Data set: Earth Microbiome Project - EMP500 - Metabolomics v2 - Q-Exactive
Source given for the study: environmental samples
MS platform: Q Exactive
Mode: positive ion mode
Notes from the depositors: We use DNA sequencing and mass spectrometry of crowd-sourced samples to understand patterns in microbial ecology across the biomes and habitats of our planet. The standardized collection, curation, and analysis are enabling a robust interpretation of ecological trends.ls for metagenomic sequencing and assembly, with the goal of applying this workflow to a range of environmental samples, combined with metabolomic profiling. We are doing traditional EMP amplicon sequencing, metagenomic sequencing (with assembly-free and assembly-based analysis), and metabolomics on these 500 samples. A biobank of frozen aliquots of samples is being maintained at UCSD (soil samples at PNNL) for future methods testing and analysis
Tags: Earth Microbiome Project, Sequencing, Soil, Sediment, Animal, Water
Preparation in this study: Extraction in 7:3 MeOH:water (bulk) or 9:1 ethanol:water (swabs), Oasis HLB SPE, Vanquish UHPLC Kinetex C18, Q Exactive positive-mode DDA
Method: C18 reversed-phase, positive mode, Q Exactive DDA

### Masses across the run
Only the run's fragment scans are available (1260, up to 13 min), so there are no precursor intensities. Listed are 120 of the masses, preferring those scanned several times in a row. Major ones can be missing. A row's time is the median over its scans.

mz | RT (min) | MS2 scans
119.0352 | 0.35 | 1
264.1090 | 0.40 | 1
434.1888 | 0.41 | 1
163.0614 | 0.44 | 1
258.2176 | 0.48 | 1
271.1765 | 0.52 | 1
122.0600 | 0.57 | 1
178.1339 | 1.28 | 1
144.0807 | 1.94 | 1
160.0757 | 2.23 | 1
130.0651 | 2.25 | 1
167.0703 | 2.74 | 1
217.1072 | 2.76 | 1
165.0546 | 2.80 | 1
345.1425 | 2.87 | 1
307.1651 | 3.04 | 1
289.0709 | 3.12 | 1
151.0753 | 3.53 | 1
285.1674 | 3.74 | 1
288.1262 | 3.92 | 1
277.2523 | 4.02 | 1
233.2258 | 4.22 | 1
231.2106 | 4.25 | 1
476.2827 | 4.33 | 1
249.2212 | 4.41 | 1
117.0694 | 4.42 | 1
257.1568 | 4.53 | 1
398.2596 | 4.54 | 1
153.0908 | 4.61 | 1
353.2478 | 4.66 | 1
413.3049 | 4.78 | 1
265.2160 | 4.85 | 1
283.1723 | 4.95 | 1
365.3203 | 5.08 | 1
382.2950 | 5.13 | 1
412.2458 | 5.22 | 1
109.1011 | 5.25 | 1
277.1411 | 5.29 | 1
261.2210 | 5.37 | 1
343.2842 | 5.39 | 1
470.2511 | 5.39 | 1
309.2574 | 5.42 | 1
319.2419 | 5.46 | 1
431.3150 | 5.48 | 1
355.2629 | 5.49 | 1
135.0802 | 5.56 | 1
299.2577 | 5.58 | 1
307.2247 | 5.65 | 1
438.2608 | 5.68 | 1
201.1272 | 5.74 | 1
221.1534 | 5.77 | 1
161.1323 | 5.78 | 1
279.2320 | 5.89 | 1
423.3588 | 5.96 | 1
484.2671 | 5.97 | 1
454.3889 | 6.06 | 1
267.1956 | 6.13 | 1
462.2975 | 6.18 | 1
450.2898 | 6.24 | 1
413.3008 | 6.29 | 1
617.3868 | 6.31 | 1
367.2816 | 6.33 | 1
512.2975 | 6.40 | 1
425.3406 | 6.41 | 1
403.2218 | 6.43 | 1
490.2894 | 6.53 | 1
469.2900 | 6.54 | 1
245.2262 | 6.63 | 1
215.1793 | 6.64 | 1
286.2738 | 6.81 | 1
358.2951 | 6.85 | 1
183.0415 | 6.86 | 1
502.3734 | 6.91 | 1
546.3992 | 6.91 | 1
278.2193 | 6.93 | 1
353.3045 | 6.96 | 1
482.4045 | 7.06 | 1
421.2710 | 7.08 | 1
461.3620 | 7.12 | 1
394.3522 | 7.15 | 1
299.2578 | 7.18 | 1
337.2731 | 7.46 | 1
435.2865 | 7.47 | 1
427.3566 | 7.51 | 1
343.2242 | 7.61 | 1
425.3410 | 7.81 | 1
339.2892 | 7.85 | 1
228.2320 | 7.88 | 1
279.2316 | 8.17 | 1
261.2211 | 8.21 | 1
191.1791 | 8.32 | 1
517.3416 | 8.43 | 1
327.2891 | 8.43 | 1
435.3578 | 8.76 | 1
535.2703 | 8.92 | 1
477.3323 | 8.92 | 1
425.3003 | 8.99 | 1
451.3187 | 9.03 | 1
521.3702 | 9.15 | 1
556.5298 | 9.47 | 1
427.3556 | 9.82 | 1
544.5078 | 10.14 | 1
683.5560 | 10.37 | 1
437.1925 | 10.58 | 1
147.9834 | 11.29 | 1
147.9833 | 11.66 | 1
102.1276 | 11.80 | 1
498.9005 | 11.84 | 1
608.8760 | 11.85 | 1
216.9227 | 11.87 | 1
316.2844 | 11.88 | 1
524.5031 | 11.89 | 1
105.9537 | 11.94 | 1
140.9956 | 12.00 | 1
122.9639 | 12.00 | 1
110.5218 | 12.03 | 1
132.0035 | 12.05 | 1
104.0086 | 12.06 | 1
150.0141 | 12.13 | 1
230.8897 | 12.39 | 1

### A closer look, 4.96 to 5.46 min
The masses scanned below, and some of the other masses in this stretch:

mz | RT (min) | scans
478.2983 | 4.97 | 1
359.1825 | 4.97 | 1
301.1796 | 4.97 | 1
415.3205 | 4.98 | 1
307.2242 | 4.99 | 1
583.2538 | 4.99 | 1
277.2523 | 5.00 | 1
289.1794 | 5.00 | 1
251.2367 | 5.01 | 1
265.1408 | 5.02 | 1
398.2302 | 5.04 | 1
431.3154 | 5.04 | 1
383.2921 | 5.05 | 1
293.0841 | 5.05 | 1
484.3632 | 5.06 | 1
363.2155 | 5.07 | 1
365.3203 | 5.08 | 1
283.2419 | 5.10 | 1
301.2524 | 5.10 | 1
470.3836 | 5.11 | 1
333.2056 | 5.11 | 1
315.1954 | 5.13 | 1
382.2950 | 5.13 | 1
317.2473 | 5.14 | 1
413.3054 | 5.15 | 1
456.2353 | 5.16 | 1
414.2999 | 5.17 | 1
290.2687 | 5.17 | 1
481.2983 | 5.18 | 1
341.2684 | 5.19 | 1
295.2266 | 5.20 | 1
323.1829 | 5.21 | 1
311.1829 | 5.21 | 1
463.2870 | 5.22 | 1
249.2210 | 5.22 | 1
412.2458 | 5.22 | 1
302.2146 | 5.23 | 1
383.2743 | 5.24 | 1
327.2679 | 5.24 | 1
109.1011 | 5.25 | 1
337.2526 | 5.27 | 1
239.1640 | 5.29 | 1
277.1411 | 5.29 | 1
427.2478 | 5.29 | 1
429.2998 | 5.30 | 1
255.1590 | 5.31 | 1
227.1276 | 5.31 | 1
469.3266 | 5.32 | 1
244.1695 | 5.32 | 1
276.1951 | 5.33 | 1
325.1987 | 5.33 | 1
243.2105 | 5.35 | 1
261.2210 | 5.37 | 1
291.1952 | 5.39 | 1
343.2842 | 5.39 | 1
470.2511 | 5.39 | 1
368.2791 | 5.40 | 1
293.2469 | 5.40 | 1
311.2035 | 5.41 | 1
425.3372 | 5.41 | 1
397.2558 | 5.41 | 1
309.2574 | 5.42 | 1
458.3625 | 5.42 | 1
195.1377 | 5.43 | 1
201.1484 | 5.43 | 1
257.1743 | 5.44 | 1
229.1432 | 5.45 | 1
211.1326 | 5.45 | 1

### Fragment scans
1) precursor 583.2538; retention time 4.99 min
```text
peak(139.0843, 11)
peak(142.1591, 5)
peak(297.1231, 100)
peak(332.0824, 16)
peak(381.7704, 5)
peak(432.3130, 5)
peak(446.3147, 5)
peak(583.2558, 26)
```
Likely formula C33H34N4O6 ([M+H]+, ion C33H35N4O6+).
Peak assignments: 583.2558 = C33H35N4O6+ precursor; 297.1231 = C17H17N2O3+; 142.1591 = C9H20N+

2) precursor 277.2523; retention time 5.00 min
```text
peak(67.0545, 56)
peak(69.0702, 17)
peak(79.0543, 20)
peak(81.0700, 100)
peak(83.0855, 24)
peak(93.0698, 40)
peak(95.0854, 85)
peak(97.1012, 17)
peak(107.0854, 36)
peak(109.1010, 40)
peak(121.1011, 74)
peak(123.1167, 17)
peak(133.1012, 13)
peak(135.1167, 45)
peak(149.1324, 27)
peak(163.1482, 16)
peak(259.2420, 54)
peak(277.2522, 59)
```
Composition C19H33O+; not identified further.
Peak assignments: 277.2522 = C19H33O+ precursor; 259.2420 = C19H31+ (loss of H2O); 163.1482 = C12H19+ (loss of C7H14O); 149.1324 = C11H17+ (loss of C8H16O); 135.1167 = C10H15+ (loss of C9H18O); 133.1012 = C10H13+ (loss of C9H20O); 123.1167 = C9H15+ (loss of C10H18O); 121.1011 = C9H13+ (loss of C10H20O); 109.1010 = C8H13+ (loss of C11H20O); 107.0854 = C8H11+ (loss of C11H22O); 97.1012 = C7H13+ (loss of C12H20O); 95.0854 = C7H11+ (loss of C12H22O); 93.0698 = C7H9+ (loss of C12H24O); 83.0855 = C6H11+ (loss of C13H22O); 81.0700 = C6H9+ (loss of C13H24O); 79.0543 = C6H7+ (loss of C13H26O); 69.0702 = C5H9+; 67.0545 = C5H7+
Possible structures (probability): CCCCCC(O)C=CC=CCCCCCCCC(C)=O as [M+H-H2O]+ (in silico) 12%; 5alpha-Androstan-3beta-ol, CC12CCCC1C1CCC3CC(O)CCC3(C)C1CC2 as [M+H]+ 3%; other 85%

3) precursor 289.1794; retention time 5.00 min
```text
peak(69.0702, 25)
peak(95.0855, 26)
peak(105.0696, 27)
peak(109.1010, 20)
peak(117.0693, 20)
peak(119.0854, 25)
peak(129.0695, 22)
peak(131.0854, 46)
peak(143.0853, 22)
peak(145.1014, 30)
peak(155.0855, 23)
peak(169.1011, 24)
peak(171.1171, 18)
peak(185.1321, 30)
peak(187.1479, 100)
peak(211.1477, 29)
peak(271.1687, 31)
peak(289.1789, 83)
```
Composition C18H25O3+; not identified further.
Peak assignments: 289.1789 = C18H25O3+ precursor; 271.1687 = C18H23O2+ (loss of H2O); 211.1477 = C16H19+ (loss of C2H6O3); 187.1479 = C14H19+ (loss of C4H6O3); 185.1321 = C14H17+ (loss of C4H8O3); 171.1171 = C13H15+ (loss of C5H10O3); 169.1011 = C13H13+ (loss of C5H12O3); 155.0855 = C12H11+ (loss of C6H14O3); 145.1014 = C11H13+ (loss of C7H12O3); 143.0853 = C11H11+ (loss of C7H14O3); 131.0854 = C10H11+ (loss of C8H14O3); 129.0695 = C10H9+ (loss of C8H16O3); 119.0854 = C9H11+ (loss of C9H14O3); 117.0693 = C9H9+ (loss of C9H16O3); 109.1010 = C8H13+ (loss of C10H12O3); 105.0696 = C8H9+ (loss of C10H16O3); 95.0855 = C7H11+ (loss of C11H14O3); 69.0702 = C5H9+

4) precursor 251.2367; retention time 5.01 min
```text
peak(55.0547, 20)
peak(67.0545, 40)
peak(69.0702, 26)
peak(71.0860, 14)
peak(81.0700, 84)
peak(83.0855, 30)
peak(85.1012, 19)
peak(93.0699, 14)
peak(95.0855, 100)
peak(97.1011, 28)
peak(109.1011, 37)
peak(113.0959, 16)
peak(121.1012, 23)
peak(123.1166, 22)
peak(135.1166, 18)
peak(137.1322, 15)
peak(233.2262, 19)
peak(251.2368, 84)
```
Composition C17H31O+; not identified further.
Peak assignments: 251.2368 = C17H31O+ precursor; 233.2262 = C17H29+ (loss of H2O); 137.1322 = C10H17+ (loss of C7H14O); 135.1166 = C10H15+ (loss of C7H16O); 123.1166 = C9H15+ (loss of C8H16O); 121.1012 = C9H13+ (loss of C8H18O); 113.0959 = C7H13O+ (loss of C10H18); 109.1011 = C8H13+ (loss of C9H18O); 97.1011 = C7H13+ (loss of C10H18O); 95.0855 = C7H11+ (loss of C10H20O); 93.0699 = C7H9+ (loss of C10H22O); 85.1012 = C6H13+ (loss of C11H18O); 83.0855 = C6H11+ (loss of C11H20O); 81.0700 = C6H9+ (loss of C11H22O); 71.0860 = C5H11+ (loss of C12H20O); 69.0702 = C5H9+ (loss of C12H22O); 67.0545 = C5H7+ (loss of C12H24O); 55.0547 = C4H7+ (loss of C13H24O)

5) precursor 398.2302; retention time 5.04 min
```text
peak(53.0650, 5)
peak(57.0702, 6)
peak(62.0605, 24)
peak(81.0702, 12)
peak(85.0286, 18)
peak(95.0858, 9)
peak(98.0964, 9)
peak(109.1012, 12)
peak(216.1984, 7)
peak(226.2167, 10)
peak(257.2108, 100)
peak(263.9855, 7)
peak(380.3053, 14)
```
[M+H]+ of LPE 12:0, C17H36NO7P (rule-based lipid annotation).
Peak assignments: 257.2108 = C15H29O3+ (loss of C2H8NO4P); 226.2167 = C14H28NO+ (loss of C3H9O6P); 109.1012 = C8H13+; 98.0964 = C6H12N+; 95.0858 = C7H11+; 85.0286 = C4H5O2+; 81.0702 = C6H9+; 62.0605 = C2H8NO+; 57.0702 = C4H9+

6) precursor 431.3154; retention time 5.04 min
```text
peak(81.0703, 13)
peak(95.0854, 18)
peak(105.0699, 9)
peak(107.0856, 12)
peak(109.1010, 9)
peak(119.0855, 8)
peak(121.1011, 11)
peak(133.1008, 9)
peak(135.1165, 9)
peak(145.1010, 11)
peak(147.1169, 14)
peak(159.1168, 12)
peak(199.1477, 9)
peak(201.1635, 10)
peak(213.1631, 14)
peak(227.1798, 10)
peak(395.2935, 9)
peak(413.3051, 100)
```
Composition C27H43O4+; not identified further.
Peak assignments: 413.3051 = C27H41O3+ (loss of H2O); 395.2935 = C27H39O2+ (loss of 2 H2O); 227.1798 = C17H23+; 213.1631 = C16H21+; 201.1635 = C15H21+; 199.1477 = C15H19+; 159.1168 = C12H15+; 147.1169 = C11H15+; 145.1010 = C11H13+; 135.1165 = C10H15+; 133.1008 = C10H13+; 121.1011 = C9H13+; 119.0855 = C9H11+; 109.1010 = C8H13+; 107.0856 = C8H11+; 105.0699 = C8H9+; 95.0854 = C7H11+; 81.0703 = C6H9+

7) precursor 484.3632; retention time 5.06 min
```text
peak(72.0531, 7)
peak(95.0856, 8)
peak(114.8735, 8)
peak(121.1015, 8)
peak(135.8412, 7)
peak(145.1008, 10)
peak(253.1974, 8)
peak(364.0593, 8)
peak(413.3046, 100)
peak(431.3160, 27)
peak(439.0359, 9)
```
Likely formula C27H46O6 ([M+NH4]+, ion C27H50NO6+).
Peak assignments: 431.3160 = C27H43O4+ (loss of 2 H2O + NH3); 413.3046 = C27H41O3+; 145.1008 = C11H13+; 121.1015 = C9H13+; 95.0856 = C7H11+
Possible structures for C27H46O6 [M+NH4]+ (probability): CC(CCC(O)C(C)C(=O)O)C1CCC2C3C(O)CC4CC(O)CCC4(C)C3CC(O)C12C 24%; CC(CCCC(CO)C(=O)O)C1CCC2C3C(O)CC4CC(O)CCC4(C)C3CC(O)C12C 13%; CC(CC(O)CC(C)C1CCC2C3C(O)CC4CC(O)CCC4(C)C3CC(O)C12C)C(=O)O 4%; CC(CCCC(C)C1CCC2C3C(O)CC4CC(O)C(O)CC4(C)C3CC(O)C12C)C(=O)O 3%; other 56%

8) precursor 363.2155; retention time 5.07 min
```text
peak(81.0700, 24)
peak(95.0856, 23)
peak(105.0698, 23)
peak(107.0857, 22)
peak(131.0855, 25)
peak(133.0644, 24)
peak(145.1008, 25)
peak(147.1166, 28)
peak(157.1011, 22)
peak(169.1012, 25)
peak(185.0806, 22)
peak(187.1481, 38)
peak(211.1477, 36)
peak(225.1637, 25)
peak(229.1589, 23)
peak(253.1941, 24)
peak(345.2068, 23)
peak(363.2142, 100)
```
Composition C21H31O5+; not identified further.
Peak assignments: 363.2142 = C21H31O5+ precursor; 345.2068 = C21H29O4+ (loss of H2O); 253.1941 = C19H25+ (loss of C2H6O5); 229.1589 = C16H21O+ (loss of C5H10O4); 225.1637 = C17H21+ (loss of C4H10O5); 211.1477 = C16H19+ (loss of C5H12O5); 187.1481 = C14H19+ (loss of C7H12O5); 185.0806 = C9H13O4+ (loss of C12H18O); 169.1012 = C13H13+ (loss of C8H18O5); 157.1011 = C12H13+; 147.1166 = C11H15+; 145.1008 = C11H13+; 133.0644 = C9H9O+; 131.0855 = C10H11+; 107.0857 = C8H11+; 105.0698 = C8H9+; 95.0856 = C7H11+; 81.0700 = C6H9+

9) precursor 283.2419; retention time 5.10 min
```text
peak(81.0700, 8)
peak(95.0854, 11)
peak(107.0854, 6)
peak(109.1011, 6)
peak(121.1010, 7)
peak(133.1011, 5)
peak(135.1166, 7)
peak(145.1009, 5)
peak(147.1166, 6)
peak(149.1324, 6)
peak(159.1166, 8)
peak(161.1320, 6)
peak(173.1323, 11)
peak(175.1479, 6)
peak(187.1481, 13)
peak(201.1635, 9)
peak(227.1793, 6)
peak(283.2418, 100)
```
Composition C21H31+; not identified further.
Peak assignments: 283.2418 = C21H31+ precursor; 227.1793 = C17H23+ (loss of C4H8); 201.1635 = C15H21+ (loss of C6H10); 187.1481 = C14H19+ (loss of C7H12); 175.1479 = C13H19+ (loss of C8H12); 173.1323 = C13H17+ (loss of C8H14); 161.1320 = C12H17+ (loss of C9H14); 159.1166 = C12H15+ (loss of C9H16); 149.1324 = C11H17+ (loss of C10H14); 147.1166 = C11H15+ (loss of C10H16); 145.1009 = C11H13+ (loss of C10H18); 135.1166 = C10H15+ (loss of C11H16); 133.1011 = C10H13+ (loss of C11H18); 121.1010 = C9H13+ (loss of C12H18); 109.1011 = C8H13+ (loss of C13H18); 107.0854 = C8H11+ (loss of C13H20); 95.0854 = C7H11+ (loss of C14H20); 81.0700 = C6H9+

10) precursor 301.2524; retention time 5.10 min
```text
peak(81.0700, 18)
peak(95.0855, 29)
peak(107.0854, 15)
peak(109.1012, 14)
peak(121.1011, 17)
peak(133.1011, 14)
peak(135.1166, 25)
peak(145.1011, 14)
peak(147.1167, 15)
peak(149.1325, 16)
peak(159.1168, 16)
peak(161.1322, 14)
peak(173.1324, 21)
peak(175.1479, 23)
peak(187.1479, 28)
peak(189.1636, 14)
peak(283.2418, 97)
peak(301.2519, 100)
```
Composition C21H33O+; not identified further. Class: Steroids and steroid derivatives.
Peak assignments: 301.2519 = C21H33O+ precursor; 283.2418 = C21H31+ (loss of H2O); 189.1636 = C14H21+ (loss of C7H12O); 187.1479 = C14H19+ (loss of C7H14O); 175.1479 = C13H19+ (loss of C8H14O); 173.1324 = C13H17+ (loss of C8H16O); 161.1322 = C12H17+ (loss of C9H16O); 159.1168 = C12H15+ (loss of C9H18O); 149.1325 = C11H17+ (loss of C10H16O); 147.1167 = C11H15+ (loss of C10H18O); 145.1011 = C11H13+ (loss of C10H20O); 135.1166 = C10H15+ (loss of C11H18O); 133.1011 = C10H13+ (loss of C11H20O); 121.1011 = C9H13+ (loss of C12H20O); 109.1012 = C8H13+ (loss of C13H20O); 107.0854 = C8H11+ (loss of C13H22O); 95.0855 = C7H11+; 81.0700 = C6H9+

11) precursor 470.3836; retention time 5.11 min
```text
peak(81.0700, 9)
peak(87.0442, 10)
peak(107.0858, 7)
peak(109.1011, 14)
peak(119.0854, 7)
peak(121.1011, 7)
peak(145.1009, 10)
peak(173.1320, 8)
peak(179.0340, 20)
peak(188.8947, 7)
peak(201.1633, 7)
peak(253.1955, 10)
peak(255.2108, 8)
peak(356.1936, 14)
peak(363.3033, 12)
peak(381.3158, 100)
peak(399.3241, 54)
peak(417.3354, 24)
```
Likely formula C27H48O5 ([M+NH4]+, ion C27H52NO5+).
Peak assignments: 417.3354 = C27H45O3+ (loss of 2 H2O + NH3); 399.3241 = C27H43O2+; 381.3158 = C27H41O+; 255.2108 = C19H27+; 253.1955 = C19H25+; 201.1633 = C15H21+; 173.1320 = C13H17+; 145.1009 = C11H13+; 121.1011 = C9H13+; 119.0854 = C9H11+; 109.1011 = C8H13+; 107.0858 = C8H11+; 87.0442 = C4H7O2+; 81.0700 = C6H9+
Possible structures for C27H48O5 [M+NH4]+ (probability): 5beta-Bufol, CC(CCCC(C)(O)CO)C1CCC2C3C(O)CC4CC(O)CCC4(C)C3CC(O)C12C 14%; 5b-Cholestane-3a,7a,12a,24,25-pentol, CC(CCC(O)C(C)(C)O)C1CCC2C3C(O)CC4CC(O)CCC4(C)C3CC(O)C12C 8%; 5b-Cholestane-3a,7a,12a,23R,25-pentol, CC(CC(O)CC(C)(C)O)C1CCC2C3C(O)CC4CC(O)CCC4(C)C3CC(O)C12C 5%; 5beta-cholestane-3alpha,7alpha,12alpha,24,26-pentol, CC(CO)C(O)CCC(C)C1CCC2C3C(O)CC4CC(O)CCC4(C)C3CC(O)C12C 4%; other 69%

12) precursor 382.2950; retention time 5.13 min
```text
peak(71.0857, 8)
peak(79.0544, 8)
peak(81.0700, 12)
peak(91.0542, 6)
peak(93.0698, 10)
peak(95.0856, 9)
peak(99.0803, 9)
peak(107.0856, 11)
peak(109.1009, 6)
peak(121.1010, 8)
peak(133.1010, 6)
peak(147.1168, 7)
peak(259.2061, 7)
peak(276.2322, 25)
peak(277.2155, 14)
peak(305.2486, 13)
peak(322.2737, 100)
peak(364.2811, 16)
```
Composition C22H40NO4+; not identified further.
Peak assignments: 322.2737 = C20H36NO2+ (loss of C2H4O2); 277.2155 = C18H29O2+ (loss of C4H11NO2); 276.2322 = C18H30NO+ (loss of C4H10O3); 147.1168 = C11H15+; 133.1010 = C10H13+; 121.1010 = C9H13+; 109.1009 = C8H13+; 107.0856 = C8H11+; 99.0803 = C6H11O+; 95.0856 = C7H11+; 93.0698 = C7H9+; 91.0542 = C7H7+; 81.0700 = C6H9+; 79.0544 = C6H7+; 71.0857 = C5H11+

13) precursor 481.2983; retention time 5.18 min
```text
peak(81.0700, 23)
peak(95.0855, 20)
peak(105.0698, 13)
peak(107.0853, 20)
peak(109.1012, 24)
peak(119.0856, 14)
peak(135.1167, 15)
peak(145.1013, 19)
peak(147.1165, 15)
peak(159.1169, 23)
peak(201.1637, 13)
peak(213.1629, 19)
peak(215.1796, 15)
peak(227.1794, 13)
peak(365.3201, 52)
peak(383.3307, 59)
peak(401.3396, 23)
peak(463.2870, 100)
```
Likely formula C27H48O7S ([M+H-2H2O]+, ion C27H45O5S+).
Peak assignments: 463.2870 = C27H43O4S+ (loss of H2O); 383.3307 = C27H43O+ (loss of H2O4S); 227.1794 = C17H23+; 215.1796 = C16H23+; 213.1629 = C16H21+; 201.1637 = C15H21+; 159.1169 = C12H15+; 147.1165 = C11H15+; 145.1013 = C11H13+; 135.1167 = C10H15+; 119.0856 = C9H11+; 109.1012 = C8H13+; 107.0853 = C8H11+; 105.0698 = C8H9+; 95.0855 = C7H11+; 81.0700 = C6H9+
Possible structures for C27H48O7S [M+H-2H2O]+ (probability): CC(CCCC(C)C1CCC2C3C(O)CC4CC(O)CCC4(C)C3CC(O)C12C)COS(=O)(=O)O (in silico) 10%; other 90%

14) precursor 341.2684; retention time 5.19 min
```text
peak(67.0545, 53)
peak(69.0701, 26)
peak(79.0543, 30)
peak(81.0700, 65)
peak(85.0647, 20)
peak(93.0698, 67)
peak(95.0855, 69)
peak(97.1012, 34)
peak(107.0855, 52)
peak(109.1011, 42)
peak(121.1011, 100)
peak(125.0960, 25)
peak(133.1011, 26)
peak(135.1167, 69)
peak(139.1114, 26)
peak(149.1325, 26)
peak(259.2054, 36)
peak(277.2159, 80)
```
Composition C20H37O4+; not identified further. May be an in-source fragment.
Peak assignments: 277.2159 = C18H29O2+; 259.2054 = C18H27O+; 149.1325 = C11H17+ (loss of C9H20O4); 139.1114 = C9H15O+; 135.1167 = C10H15+; 133.1011 = C10H13+; 125.0960 = C8H13O+; 121.1011 = C9H13+; 109.1011 = C8H13+; 107.0855 = C8H11+; 97.1012 = C7H13+; 95.0855 = C7H11+; 93.0698 = C7H9+; 85.0647 = C5H9O+; 81.0700 = C6H9+; 79.0543 = C6H7+; 69.0701 = C5H9+; 67.0545 = C5H7+

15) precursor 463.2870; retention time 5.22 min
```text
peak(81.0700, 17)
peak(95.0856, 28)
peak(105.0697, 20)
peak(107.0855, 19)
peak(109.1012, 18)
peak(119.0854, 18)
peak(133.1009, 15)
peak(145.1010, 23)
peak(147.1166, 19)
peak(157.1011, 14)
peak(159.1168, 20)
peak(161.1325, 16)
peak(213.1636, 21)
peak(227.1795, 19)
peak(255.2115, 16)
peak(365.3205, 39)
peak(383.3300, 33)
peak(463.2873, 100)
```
Likely formula C27H46O6S ([M+H-2H2O]+, ion C27H43O4S+).
Peak assignments: 463.2873 = C27H43O4S+ precursor; 383.3300 = C27H43O+ (loss of SO3); 365.3205 = C27H41+ (loss of H2O4S); 255.2115 = C19H27+; 227.1795 = C17H23+; 213.1636 = C16H21+; 161.1325 = C12H17+; 159.1168 = C12H15+; 157.1011 = C12H13+; 147.1166 = C11H15+; 145.1010 = C11H13+; 133.1009 = C10H13+; 119.0854 = C9H11+; 109.1012 = C8H13+; 107.0855 = C8H11+; 105.0697 = C8H9+; 95.0856 = C7H11+; 81.0700 = C6H9+

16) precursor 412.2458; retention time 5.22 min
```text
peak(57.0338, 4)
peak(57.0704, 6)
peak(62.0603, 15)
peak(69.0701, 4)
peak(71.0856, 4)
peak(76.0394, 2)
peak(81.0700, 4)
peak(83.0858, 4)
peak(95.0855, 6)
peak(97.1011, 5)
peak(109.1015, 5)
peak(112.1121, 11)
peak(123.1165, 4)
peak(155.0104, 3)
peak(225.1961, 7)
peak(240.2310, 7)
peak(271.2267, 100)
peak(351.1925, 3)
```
Lipid: LPE 13:0 (C18H38NO7P, [M+H]+). The spectrum gives chain length, not branching or attachment site.
Peak assignments: 271.2267 = C16H31O3+ (loss of C2H8NO4P); 123.1165 = C9H15+; 112.1121 = C7H14N+; 109.1015 = C8H13+; 97.1011 = C7H13+; 95.0855 = C7H11+; 83.0858 = C6H11+; 71.0856 = C5H11+; 69.0701 = C5H9+; 62.0603 = C2H8NO+; 57.0704 = C4H9+

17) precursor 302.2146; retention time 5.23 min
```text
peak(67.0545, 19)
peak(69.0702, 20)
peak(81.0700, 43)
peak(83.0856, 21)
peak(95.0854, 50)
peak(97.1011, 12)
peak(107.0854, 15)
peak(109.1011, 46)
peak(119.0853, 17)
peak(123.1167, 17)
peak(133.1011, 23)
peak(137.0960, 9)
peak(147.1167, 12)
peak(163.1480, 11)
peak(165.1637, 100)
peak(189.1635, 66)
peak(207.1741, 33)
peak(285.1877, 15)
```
Ion formula probably C16H32NO2S+.
Peak assignments: 285.1877 = C16H29O2S+ (loss of NH3); 207.1741 = C14H23O+; 189.1635 = C14H21+; 165.1637 = C12H21+ (loss of C4H11NO2S); 163.1480 = C12H19+; 147.1167 = C11H15+; 137.0960 = C9H13O+; 133.1011 = C10H13+; 123.1167 = C9H15+ (loss of C7H17NO2S); 119.0853 = C9H11+; 109.1011 = C8H13+ (loss of C8H19NO2S); 107.0854 = C8H11+; 97.1011 = C7H13+; 95.0854 = C7H11+; 83.0856 = C6H11+; 81.0700 = C6H9+; 69.0702 = C5H9+; 67.0545 = C5H7+

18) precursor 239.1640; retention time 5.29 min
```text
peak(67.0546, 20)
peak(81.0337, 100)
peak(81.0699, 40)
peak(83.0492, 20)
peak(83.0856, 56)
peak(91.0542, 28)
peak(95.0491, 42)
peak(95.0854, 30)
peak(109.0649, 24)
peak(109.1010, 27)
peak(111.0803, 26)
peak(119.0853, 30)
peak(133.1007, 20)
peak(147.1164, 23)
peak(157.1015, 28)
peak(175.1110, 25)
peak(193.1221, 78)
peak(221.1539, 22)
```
Likely formula C14H22O3 ([M+H]+, ion C14H23O3+).
Peak assignments: 221.1539 = C14H21O2+ (loss of H2O); 193.1221 = C12H17O2+ (loss of C2H6O); 175.1110 = C12H15O+; 157.1015 = C12H13+; 147.1164 = C11H15+ (loss of C3H8O3); 133.1007 = C10H13+ (loss of C4H10O3); 119.0853 = C9H11+ (loss of C5H12O3); 111.0803 = C7H11O+ (loss of C7H12O2); 109.1010 = C8H13+ (loss of C6H10O3); 109.0649 = C7H9O+ (loss of C7H14O2); 95.0854 = C7H11+ (loss of C7H12O3); 95.0491 = C6H7O+ (loss of C8H16O2); 91.0542 = C7H7+ (loss of C7H16O3); 83.0856 = C6H11+ (loss of C8H12O3); 83.0492 = C5H7O+ (loss of C9H16O2); 81.0699 = C6H9+ (loss of C8H14O3); 81.0337 = C5H5O+ (loss of C9H18O2); 67.0546 = C5H7+ (loss of C9H16O3)
Possible structures for C14H22O3 [M+H]+ (probability): CCOC(=O)CCCCCCCc1ccco1 (in silico) 13%; ethyl 7-(2-oxocyclopent-3-en-1-yl)heptanoate, CCOC(=O)CCCCCCC1CC=CC1=O 3%; other 84%

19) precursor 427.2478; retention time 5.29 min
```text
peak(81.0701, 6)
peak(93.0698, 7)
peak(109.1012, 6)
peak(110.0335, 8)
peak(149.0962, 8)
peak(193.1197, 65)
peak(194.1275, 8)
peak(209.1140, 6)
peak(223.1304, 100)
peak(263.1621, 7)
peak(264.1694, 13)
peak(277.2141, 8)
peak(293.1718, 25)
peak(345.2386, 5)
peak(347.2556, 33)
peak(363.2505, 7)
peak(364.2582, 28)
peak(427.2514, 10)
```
Composition C26H35O5+; not identified further. This scan alone may not settle the call. Much of the strong signal is not assigned to this ion.

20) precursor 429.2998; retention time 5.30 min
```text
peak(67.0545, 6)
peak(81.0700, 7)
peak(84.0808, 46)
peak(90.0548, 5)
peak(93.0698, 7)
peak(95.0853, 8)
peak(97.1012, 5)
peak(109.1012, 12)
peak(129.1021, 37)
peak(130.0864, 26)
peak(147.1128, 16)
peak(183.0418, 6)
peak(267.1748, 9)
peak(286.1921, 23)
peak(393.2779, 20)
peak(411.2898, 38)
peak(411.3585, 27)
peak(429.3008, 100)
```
Neutral losses: H2O to 411.2898, 2 H2O to 393.2779. By mass alone: 147.1128 C6H15N2O2+, 130.0864 C6H12NO2+, 129.1021 C6H13N2O+, 109.1012 C8H13+, 97.1012 C7H13+, 95.0853 C7H11+, 93.0698 C7H9+, 90.0548 C3H8NO2+, 84.0808 C5H10N+, 81.0700 C6H9+, 67.0545 C5H7+.

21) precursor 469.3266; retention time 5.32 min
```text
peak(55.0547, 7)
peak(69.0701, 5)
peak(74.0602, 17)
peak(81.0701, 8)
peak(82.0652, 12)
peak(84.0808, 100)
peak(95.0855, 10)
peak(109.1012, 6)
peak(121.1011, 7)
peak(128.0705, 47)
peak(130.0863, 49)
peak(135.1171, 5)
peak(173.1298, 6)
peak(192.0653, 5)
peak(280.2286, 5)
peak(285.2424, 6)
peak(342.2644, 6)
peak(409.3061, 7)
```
Formula candidates: C25H45N2O6+ 0.70. Assuming C25H45N2O6+: fragment formulas: 409.3061 C23H41N2O4+, 342.2644 C19H36NO4+, 285.2424 C17H33O3+, 192.0653 C10H10NO3+, 135.1171 C10H15+, 130.0863 C6H12NO2+, 128.0705 C6H10NO2+, 121.1011 C9H13+, 109.1012 C8H13+, 95.0855 C7H11+, 84.0808 C5H10N+, 82.0652 C5H8N+, 81.0701 C6H9+, 74.0602 C3H8NO+, 69.0701 C5H9+, 55.0547 C4H7+.

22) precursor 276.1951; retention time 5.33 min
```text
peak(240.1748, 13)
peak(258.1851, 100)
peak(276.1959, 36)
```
Likely formula C17H25NO2 ([M+H]+, ion C17H26NO2+).
Peak assignments: 276.1959 = C17H26NO2+ precursor; 258.1851 = C17H24NO+ (loss of H2O); 240.1748 = C17H22N+ (loss of 2 H2O)
Possible structures for C17H25NO2 [M+H]+ (probability): Magellanine, CC1=CC(=O)C23CC4CN(C)CCC4C2C(O)CC3C1 11%; CC1CC2CC(=O)C3CCCN4CCC5(C1)CC23C45O 6%; other 83%

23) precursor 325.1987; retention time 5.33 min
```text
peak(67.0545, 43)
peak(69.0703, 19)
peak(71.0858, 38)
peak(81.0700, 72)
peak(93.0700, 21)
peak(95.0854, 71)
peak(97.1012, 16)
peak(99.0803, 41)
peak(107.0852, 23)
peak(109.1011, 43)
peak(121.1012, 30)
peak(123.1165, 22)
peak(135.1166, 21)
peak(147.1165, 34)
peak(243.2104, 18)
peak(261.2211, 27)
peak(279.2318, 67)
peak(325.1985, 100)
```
By mass alone: 147.1165 C11H15+, 135.1166 C10H15+, 123.1165 C9H15+, 121.1012 C9H13+, 109.1011 C8H13+, 107.0852 C8H11+, 99.0803 C6H11O+, 97.1012 C7H13+, 95.0854 C7H11+, 93.0700 C7H9+, 81.0700 C6H9+, 71.0858 C5H11+, 69.0703 C5H9+, 67.0545 C5H7+.

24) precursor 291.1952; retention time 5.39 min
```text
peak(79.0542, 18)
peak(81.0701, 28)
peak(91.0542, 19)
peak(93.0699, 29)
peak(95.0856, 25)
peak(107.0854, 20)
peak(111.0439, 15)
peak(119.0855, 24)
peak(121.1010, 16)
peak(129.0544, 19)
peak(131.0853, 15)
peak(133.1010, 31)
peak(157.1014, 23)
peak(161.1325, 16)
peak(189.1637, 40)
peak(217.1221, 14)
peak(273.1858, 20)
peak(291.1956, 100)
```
Composition C18H27O3+; not identified further.
Peak assignments: 291.1956 = C18H27O3+ precursor; 217.1221 = C14H17O2+ (loss of C4H10O); 189.1637 = C14H21+ (loss of C4H6O3); 161.1325 = C12H17+ (loss of C6H10O3); 157.1014 = C12H13+ (loss of C6H14O3); 133.1010 = C10H13+ (loss of C8H14O3); 131.0853 = C10H11+ (loss of C8H16O3); 129.0544 = C6H9O3+ (loss of C12H18); 121.1010 = C9H13+ (loss of C9H14O3); 119.0855 = C9H11+ (loss of C9H16O3); 111.0439 = C6H7O2+ (loss of C12H20O); 107.0854 = C8H11+ (loss of C10H16O3); 95.0856 = C7H11+ (loss of C11H16O3); 93.0699 = C7H9+ (loss of C11H18O3); 91.0542 = C7H7+; 81.0701 = C6H9+; 79.0542 = C6H7+

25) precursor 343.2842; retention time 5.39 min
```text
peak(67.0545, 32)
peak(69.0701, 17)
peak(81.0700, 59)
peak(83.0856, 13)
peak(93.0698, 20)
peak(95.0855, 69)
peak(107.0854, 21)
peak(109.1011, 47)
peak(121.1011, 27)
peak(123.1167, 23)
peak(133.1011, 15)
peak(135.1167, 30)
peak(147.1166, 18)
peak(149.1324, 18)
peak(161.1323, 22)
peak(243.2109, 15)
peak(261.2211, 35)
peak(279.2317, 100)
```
Level 3: related to FA 18:1;O2, with +C2H4 (+28.0313 Da). Ion C20H39O4+, neutral C20H38O4. Treat the relationship as a lead only.
Peak assignments: 279.2317 = C18H31O2+; 261.2211 = C18H29O+; 149.1324 = C11H17+; 147.1166 = C11H15+; 135.1167 = C10H15+; 133.1011 = C10H13+; 123.1167 = C9H15+; 121.1011 = C9H13+; 109.1011 = C8H13+; 107.0854 = C8H11+; 95.0855 = C7H11+; 93.0698 = C7H9+; 83.0856 = C6H11+; 81.0700 = C6H9+; 69.0701 = C5H9+; 67.0545 = C5H7+

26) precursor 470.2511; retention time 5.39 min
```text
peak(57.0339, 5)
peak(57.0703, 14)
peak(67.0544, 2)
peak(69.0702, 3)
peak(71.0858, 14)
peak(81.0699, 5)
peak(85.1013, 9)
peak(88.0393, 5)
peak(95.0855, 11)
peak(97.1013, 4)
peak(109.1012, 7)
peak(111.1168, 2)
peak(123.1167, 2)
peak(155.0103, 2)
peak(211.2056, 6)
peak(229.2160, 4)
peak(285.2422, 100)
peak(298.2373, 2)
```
Composition C20H41NO9P+; not identified further. Class: Glycerophospholipids.
Peak assignments: 285.2422 = C17H33O3+ (loss of C3H8NO6P); 229.2160 = C14H29O2+; 211.2056 = C14H27O+; 109.1012 = C8H13+; 95.0855 = C7H11+; 88.0393 = C3H6NO2+; 85.1013 = C6H13+; 81.0699 = C6H9+; 71.0858 = C5H11+; 57.0703 = C4H9+; 57.0339 = C3H5O+

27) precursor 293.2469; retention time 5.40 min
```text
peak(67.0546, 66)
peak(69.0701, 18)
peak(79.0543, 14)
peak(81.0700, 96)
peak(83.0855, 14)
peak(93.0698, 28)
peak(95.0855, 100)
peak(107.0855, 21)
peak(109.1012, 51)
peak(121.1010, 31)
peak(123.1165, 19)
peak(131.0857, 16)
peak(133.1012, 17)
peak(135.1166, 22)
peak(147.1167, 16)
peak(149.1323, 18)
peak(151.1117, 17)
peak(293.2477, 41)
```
A weak lead: FA 18:3 methyl ester, C19H32O2, [M+H]+.
Peak assignments: 293.2477 = C19H33O2+ precursor; 151.1117 = C10H15O+ (loss of C9H18O); 149.1323 = C11H17+ (loss of C8H16O2); 147.1167 = C11H15+ (loss of C8H18O2); 135.1166 = C10H15+ (loss of C9H18O2); 133.1012 = C10H13+ (loss of C9H20O2); 131.0857 = C10H11+; 123.1165 = C9H15+ (loss of C10H18O2); 121.1010 = C9H13+ (loss of C10H20O2); 109.1012 = C8H13+ (loss of C11H20O2); 107.0855 = C8H11+ (loss of C11H22O2); 95.0855 = C7H11+ (loss of C12H22O2); 93.0698 = C7H9+; 83.0855 = C6H11+; 81.0700 = C6H9+; 79.0543 = C6H7+; 69.0701 = C5H9+; 67.0546 = C5H7+

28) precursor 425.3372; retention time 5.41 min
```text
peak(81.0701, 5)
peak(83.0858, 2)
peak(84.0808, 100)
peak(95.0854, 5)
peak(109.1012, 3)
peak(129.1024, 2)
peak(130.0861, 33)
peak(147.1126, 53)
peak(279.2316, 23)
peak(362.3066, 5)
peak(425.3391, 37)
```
Likely formula C24H44N2O4 ([M+H]+, ion C24H45N2O4+).
Peak assignments: 425.3391 = C24H45N2O4+ precursor; 279.2316 = C18H31O2+ (loss of C6H14N2O2); 147.1126 = C6H15N2O2+; 130.0861 = C6H12NO2+; 95.0854 = C7H11+; 84.0808 = C5H10N+; 81.0701 = C6H9+

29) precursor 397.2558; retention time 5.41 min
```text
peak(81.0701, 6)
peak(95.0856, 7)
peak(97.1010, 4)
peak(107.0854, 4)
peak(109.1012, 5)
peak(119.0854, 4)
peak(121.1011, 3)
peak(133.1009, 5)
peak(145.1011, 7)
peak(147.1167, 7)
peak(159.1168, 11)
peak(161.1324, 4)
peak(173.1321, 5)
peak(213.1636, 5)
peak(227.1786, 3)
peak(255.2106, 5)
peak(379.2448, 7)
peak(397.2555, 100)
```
Formula candidates: C20H38NaO6+ 0.66. If right, neutral C20H38O6, [M+Na]+. Assuming C20H38NaO6+: peaks explained: 379.2448 C20H36NaO5+, 255.2106 C19H27+, 227.1786 C17H23+, 213.1636 C16H21+, 173.1321 C13H17+, 161.1324 C12H17+, 159.1168 C12H15+, 147.1167 C11H15+, 145.1011 C11H13+, 133.1009 C10H13+, 121.1011 C9H13+, 119.0854 C9H11+, 109.1012 C8H13+, 107.0854 C8H11+, 97.1010 C7H13+, 95.0856 C7H11+, 81.0701 C6H9+. Neutral losses: H2O to 379.2448.

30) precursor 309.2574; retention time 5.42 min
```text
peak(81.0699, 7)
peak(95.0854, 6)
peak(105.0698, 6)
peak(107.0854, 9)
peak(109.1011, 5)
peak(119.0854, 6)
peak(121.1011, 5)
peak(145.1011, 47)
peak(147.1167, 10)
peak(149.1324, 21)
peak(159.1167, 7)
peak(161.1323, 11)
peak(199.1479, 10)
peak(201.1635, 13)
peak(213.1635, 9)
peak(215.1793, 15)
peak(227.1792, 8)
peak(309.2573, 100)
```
Ion formula probably C23H33+. This spectrum alone may not be enough to confirm it.
Peak assignments: 309.2573 = C23H33+ precursor; 227.1792 = C17H23+ (loss of C6H10); 215.1793 = C16H23+ (loss of C7H10); 213.1635 = C16H21+ (loss of C7H12); 201.1635 = C15H21+ (loss of C8H12); 199.1479 = C15H19+ (loss of C8H14); 161.1323 = C12H17+ (loss of C11H16); 159.1167 = C12H15+ (loss of C11H18); 149.1324 = C11H17+ (loss of C12H16); 147.1167 = C11H15+ (loss of C12H18); 145.1011 = C11H13+ (loss of C12H20); 121.1011 = C9H13+ (loss of C14H20); 119.0854 = C9H11+ (loss of C14H22); 109.1011 = C8H13+; 107.0854 = C8H11+; 105.0698 = C8H9+; 95.0854 = C7H11+; 81.0699 = C6H9+

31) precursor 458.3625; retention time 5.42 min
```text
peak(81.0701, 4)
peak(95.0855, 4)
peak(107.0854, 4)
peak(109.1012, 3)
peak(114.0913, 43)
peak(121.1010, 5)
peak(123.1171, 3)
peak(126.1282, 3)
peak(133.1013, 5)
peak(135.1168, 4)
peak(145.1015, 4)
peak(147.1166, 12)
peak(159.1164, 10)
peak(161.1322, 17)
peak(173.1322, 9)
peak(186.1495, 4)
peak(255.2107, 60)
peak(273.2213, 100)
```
Tentatively CC(=O)N1CC(C)CCC12OC1CC3C4CCC5CC(O)CCC5(C)C4CCC3(C)C1C2C (C29H47NO3, [M+H]+). Class: Steroids and steroid derivatives.
Peak assignments: 273.2213 = C19H29O+ (loss of C10H19NO2); 255.2107 = C19H27+; 173.1322 = C13H17+; 161.1322 = C12H17+; 159.1164 = C12H15+; 147.1166 = C11H15+; 145.1015 = C11H13+; 133.1013 = C10H13+; 121.1010 = C9H13+; 114.0913 = C6H12NO+; 107.0854 = C8H11+; 81.0701 = C6H9+
Possible structures for C29H47NO3 [M+H]+ (probability): CC(=O)N1CC(C)CCC12OC1CC3C4CCC5CC(O)CCC5(C)C4CCC3(C)C1C2C 54%; CC(=O)NCC(C)CCC1=C(C)C2C(CC3C4CCC5CC(O)CCC5(C)C4CCC32C)O1 7%; CC(=O)OC1CCC2(C)C(CCC3C2CCC2(C)C3CC3OC4(CCC(C)CN4)C(C)C32)C1 6%; other 33%

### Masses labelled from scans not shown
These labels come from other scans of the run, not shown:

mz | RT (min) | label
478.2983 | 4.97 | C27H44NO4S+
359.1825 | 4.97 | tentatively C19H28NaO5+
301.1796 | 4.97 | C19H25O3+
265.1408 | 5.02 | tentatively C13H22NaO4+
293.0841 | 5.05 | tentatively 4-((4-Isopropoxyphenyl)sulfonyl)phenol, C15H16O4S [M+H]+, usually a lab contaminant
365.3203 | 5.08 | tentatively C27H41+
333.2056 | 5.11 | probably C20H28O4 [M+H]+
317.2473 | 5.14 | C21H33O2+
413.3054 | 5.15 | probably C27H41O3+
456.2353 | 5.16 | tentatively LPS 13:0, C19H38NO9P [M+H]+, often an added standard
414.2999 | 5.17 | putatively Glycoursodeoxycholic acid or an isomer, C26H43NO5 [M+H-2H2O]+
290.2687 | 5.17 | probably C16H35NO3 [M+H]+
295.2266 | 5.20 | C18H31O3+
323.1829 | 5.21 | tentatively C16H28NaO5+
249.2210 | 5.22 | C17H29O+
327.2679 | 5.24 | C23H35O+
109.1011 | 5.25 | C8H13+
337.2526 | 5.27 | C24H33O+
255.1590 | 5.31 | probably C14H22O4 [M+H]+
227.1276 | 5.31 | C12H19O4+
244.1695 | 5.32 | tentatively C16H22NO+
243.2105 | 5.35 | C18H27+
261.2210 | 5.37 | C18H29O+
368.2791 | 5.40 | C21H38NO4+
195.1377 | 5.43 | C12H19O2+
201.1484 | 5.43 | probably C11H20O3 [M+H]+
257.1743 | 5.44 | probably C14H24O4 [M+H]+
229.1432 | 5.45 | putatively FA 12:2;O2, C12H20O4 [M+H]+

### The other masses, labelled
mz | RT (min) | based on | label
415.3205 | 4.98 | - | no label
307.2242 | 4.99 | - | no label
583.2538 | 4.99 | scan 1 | probably C33H34N4O6 [M+H]+
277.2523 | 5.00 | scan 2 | C19H33O+
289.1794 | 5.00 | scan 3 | C18H25O3+
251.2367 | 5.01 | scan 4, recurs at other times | C17H31O+ (perhaps background, or a peak's tail)
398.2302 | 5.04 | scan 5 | LPE 12:0, C17H36NO7P [M+H]+
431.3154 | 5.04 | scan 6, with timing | probably [M+H-2H2O]+ of the molecule that gives 484.3632 (C27H46O6)
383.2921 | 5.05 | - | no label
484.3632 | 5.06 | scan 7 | probably C27H46O6 [M+NH4]+
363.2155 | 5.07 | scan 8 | C21H31O5+
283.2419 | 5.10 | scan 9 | C21H31+
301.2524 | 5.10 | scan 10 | C21H33O+
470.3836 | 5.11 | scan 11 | probably C27H48O5 [M+NH4]+
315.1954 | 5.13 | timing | probably [M+H-H2O]+ of the molecule that gives 333.2056 (C20H28O4)
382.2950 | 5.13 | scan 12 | C22H40NO4+
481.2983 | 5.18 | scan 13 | probably C27H48O7S [M+H-2H2O]+
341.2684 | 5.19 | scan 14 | C20H37O4+
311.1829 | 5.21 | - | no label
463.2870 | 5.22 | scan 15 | probably C27H46O6S [M+H-2H2O]+
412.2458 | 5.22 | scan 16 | LPE 13:0, C18H38NO7P [M+H]+
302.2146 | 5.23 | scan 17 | tentatively C16H32NO2S+
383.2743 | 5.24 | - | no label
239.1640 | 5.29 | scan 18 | probably C14H22O3 [M+H]+
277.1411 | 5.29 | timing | probably [M+Na]+ of the molecule that gives 255.1590 (C14H22O4)
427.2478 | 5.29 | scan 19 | probably C26H35O5+ (the spectrum may be mixed)
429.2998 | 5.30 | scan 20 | no label
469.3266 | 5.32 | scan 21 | no label
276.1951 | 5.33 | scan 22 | probably C17H25NO2 [M+H]+
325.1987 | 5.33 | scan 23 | no label
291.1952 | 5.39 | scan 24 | C18H27O3+
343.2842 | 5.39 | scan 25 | C20H39O4+
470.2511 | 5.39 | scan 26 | C20H41NO9P+
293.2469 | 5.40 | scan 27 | tentatively FA 18:3 methyl ester, C19H32O2 [M+H]+
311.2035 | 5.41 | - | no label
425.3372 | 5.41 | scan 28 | probably C24H44N2O4 [M+H]+
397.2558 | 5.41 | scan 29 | no label
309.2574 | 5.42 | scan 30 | tentatively C23H33+
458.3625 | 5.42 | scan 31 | tentatively CC(=O)N1CC(C)CCC12OC1CC3C4CCC5CC(O)CCC5(C)C4CCC3(C)C1C2C, C29H47NO3 [M+H]+
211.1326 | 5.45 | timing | probably [M+H-H2O]+ of the molecule that gives 229.1432 (putatively FA 12:2;O2)

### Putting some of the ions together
- At 5.06 min, 2 masses probably come from one molecule, C27H46O6: 484.3632 [M+NH4]+ and 431.3154 [M+H-2H2O]+.
- At 5.11 min, 2 masses probably come from one molecule, C20H28O4: 333.2056 [M+H]+ and 315.1954 [M+H-H2O]+.
- At 5.31 min, 2 masses probably come from one molecule, C14H22O4: 255.1590 [M+H]+ and 277.1411 [M+Na]+.
- At 5.45 min, 2 masses probably come from one molecule, putatively FA 12:2;O2 (C12H20O4): 229.1432 [M+H]+ and 211.1326 [M+H-H2O]+.